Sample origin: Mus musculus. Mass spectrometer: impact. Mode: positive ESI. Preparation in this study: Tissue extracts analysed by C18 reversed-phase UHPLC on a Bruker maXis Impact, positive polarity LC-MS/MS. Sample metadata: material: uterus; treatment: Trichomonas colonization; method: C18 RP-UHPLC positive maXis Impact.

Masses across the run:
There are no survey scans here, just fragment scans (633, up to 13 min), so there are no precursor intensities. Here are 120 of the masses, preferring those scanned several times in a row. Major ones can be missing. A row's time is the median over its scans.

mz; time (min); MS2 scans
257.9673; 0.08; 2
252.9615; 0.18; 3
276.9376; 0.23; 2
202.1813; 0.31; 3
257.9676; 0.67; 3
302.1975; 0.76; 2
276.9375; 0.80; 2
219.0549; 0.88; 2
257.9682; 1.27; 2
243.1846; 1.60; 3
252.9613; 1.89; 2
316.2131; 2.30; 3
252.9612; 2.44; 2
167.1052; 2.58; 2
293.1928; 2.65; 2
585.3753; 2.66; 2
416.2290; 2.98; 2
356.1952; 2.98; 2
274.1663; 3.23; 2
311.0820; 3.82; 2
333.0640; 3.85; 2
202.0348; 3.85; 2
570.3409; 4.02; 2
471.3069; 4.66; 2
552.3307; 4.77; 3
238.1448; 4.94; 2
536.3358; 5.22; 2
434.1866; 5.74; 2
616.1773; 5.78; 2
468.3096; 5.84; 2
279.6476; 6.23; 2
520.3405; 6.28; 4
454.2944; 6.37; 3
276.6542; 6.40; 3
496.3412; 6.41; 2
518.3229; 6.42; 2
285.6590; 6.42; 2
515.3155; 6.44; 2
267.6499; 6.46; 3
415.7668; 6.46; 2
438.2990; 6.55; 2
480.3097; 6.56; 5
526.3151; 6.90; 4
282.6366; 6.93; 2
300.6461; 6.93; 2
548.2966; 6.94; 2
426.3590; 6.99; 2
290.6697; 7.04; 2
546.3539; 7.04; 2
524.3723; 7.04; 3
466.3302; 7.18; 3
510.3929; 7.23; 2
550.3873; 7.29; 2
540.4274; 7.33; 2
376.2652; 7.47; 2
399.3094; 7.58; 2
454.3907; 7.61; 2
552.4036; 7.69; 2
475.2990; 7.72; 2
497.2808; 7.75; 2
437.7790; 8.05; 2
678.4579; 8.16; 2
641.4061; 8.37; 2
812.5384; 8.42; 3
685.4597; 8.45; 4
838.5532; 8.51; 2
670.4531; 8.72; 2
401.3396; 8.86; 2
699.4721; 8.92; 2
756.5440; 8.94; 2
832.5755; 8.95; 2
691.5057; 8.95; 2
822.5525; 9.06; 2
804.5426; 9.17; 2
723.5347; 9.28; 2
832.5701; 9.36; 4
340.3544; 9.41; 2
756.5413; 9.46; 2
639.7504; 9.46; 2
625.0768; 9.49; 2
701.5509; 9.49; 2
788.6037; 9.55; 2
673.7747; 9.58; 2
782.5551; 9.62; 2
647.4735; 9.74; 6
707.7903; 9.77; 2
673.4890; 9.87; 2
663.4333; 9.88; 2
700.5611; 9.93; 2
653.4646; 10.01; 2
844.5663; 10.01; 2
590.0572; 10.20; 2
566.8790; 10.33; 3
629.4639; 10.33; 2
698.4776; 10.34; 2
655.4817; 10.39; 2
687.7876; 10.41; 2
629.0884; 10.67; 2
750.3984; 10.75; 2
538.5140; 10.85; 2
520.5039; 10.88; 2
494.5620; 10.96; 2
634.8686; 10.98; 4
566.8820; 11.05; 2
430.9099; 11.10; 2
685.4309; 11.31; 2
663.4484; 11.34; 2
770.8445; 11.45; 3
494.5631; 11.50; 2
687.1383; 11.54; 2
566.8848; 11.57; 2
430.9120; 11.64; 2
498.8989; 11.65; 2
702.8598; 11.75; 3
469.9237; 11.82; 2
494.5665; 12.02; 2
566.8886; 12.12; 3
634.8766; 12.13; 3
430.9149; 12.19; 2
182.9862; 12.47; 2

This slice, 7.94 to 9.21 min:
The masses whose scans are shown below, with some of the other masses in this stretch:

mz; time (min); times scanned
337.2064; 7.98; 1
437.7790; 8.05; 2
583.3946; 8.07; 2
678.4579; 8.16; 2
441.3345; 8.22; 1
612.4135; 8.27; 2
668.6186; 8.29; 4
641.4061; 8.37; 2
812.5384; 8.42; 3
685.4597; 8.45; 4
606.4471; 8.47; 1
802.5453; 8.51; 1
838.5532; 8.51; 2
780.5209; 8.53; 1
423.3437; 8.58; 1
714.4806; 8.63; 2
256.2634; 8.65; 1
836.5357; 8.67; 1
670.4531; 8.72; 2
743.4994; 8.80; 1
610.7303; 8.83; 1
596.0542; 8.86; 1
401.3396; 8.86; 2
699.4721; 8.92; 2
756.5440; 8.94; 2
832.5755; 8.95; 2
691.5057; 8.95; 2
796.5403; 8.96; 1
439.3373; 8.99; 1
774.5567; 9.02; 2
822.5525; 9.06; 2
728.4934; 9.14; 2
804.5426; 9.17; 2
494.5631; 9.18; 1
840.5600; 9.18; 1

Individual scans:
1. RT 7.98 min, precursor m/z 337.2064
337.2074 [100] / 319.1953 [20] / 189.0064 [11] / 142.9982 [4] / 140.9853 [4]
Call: Best ion formula, uncertain: C19H30ClN2O+. A better scan would help confirm this. (p = 0.73).
Fragment ions:
140.9853 = C5H2ClN2O+
319.1953 = C19H28ClN2+ (loss of H2O)
337.2074 = precursor
Structure candidates for C19H29ClN2O [M+H]+, most likely first:
33% CN1CCN(CC(c2cccc(Cl)c2)C2(O)CCCCC2)CC1
67% something else

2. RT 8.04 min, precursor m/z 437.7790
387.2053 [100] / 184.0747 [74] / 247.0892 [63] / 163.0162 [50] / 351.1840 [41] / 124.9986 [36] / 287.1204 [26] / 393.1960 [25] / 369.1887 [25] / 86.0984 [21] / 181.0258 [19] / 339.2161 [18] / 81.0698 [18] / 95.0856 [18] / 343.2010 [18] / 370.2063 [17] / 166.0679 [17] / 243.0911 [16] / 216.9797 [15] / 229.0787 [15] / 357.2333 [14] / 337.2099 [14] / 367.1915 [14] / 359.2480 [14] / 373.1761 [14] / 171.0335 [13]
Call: Fragments with one fitting formula: 95.0856 C7H11+, 81.0698 C6H9+.

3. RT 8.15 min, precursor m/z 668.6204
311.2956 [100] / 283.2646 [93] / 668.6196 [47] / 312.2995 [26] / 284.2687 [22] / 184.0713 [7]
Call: Best ion formula, uncertain: C41H82NO5+.
Fragment ions:
283.2646 = C18H35O2+
311.2956 = C20H39O2+
668.6196 = precursor

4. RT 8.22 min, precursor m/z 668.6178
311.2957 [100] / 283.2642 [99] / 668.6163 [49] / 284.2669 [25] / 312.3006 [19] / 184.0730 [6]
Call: Best ion formula, uncertain: C41H82NO5+.
Fragment ions:
283.2642 = C18H35O2+
311.2957 = C20H39O2+
668.6163 = precursor

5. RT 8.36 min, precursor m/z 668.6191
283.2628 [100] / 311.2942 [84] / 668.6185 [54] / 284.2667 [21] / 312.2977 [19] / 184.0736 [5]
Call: Best ion formula, uncertain: C41H82NO5+.
Fragment ions:
283.2628 = C18H35O2+
311.2942 = C20H39O2+

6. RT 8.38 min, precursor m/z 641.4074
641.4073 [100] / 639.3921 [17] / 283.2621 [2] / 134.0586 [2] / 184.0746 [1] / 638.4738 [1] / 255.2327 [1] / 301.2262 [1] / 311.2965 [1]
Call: Best ion formula, uncertain: C36H58NaO8+. A better scan would help confirm this.

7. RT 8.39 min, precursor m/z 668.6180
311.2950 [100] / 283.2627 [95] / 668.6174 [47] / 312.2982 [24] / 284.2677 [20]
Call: Best ion formula, uncertain: C41H82NO5+.
Fragment ions:
283.2627 = C18H35O2+
311.2950 = C20H39O2+
668.6174 = precursor

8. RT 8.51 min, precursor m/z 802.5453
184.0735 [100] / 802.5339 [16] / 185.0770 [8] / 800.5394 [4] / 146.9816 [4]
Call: Likely the lipid PC 38:8 (C46H76NO8P, [M+H]+). A better scan would help confirm this. (p = 0.80)

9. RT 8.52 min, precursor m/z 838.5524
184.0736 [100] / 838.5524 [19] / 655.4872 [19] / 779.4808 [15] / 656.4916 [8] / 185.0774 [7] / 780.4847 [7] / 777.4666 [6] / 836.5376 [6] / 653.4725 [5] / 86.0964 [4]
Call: Likely the lipid PS 40:6 (C46H78NO10P, [M+H]+). The selected precursor is its M+2 isotope peak. (p = 0.77)

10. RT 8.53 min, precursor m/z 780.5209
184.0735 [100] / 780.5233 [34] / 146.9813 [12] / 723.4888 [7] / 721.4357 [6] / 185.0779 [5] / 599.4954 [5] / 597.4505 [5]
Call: Best ion formula, uncertain: C43H75NO9P+.
Fragment ions:
146.9813 = C3HNO6+•
780.5233 = precursor

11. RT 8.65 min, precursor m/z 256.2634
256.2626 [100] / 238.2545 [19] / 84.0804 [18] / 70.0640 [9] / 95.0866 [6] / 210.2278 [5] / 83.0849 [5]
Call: Fragments with one fitting formula: 84.0804 C5H10N+, 83.0849 C6H11+. Possible markers: 84.0804 (lysine or pipecolate immonium).

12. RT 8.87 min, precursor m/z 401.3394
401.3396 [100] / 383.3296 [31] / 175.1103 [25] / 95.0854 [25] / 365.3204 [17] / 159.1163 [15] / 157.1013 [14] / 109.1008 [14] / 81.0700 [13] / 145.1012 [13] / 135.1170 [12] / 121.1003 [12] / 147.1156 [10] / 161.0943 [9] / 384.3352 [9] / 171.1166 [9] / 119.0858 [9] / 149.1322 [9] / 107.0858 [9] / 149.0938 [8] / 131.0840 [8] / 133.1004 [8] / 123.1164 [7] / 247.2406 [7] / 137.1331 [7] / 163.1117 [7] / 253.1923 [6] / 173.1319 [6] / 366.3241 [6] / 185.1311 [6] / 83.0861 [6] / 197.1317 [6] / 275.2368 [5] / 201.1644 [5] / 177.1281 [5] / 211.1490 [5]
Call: Losses from the precursor: H2O to 383.3296, 2 H2O to 365.3204. Fragments with one fitting formula: 157.1013 C12H13+, 149.1322 C11H17+, 145.1012 C11H13+, 137.1331 C10H17+, 135.1170 C10H15+, 119.0858 C9H11+, 109.1008 C8H13+, 107.0858 C8H11+, 95.0854 C7H11+, 83.0861 C6H11+, 81.0700 C6H9+. Candidate ion formulas, none certain: C25H46NaO2+, score 0.09.

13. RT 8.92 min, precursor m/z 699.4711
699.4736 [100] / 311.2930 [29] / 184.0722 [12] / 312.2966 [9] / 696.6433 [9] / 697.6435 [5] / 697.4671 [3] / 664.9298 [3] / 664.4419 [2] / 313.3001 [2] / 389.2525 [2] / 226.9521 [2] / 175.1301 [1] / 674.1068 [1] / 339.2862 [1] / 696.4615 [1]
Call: Best ion formula, uncertain: C37H68N2O8P+. A better scan would help confirm this.

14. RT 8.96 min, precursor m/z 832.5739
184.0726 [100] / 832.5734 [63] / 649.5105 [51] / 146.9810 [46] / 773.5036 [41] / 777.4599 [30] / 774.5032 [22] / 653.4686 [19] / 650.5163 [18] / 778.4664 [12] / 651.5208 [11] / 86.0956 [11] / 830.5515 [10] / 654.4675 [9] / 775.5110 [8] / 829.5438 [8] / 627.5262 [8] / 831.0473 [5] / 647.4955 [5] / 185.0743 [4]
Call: Best ion formula, uncertain: C46H82NNaO8P+. The selected precursor is its M+2 isotope peak.

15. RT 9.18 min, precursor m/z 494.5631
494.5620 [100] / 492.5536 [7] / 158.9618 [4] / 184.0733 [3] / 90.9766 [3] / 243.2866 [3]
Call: Reads as inorganic or metal-containing ion. (p = 0.65)

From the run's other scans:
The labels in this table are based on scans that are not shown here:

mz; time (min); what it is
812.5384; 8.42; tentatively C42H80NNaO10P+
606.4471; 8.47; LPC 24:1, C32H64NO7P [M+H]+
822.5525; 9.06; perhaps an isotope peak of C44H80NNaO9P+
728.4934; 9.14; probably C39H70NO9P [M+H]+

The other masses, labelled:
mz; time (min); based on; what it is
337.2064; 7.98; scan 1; tentatively C19H30ClN2O+
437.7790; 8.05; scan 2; unassigned
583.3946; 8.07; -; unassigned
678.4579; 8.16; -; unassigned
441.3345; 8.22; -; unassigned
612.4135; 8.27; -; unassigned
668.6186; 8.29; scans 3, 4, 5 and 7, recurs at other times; tentatively C41H82NO5+ (perhaps background, or a peak's tail)
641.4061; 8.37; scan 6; tentatively C36H58NaO8+
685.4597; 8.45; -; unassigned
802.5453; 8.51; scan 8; likely PC 38:8, C46H76NO8P [M+H]+
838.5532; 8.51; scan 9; perhaps an isotope peak of C46H79NO10P+
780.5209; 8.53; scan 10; tentatively C43H75NO9P+
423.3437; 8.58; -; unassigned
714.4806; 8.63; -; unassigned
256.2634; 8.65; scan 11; unassigned
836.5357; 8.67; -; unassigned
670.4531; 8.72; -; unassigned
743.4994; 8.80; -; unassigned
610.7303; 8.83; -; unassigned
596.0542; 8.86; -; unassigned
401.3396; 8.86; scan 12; unassigned
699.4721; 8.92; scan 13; tentatively C37H68N2O8P+
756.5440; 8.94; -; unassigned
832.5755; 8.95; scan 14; perhaps an isotope peak of C46H82NNaO8P+
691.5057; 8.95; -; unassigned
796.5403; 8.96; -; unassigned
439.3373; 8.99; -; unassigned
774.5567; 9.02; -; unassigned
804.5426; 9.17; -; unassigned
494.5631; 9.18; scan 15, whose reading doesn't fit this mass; unassigned
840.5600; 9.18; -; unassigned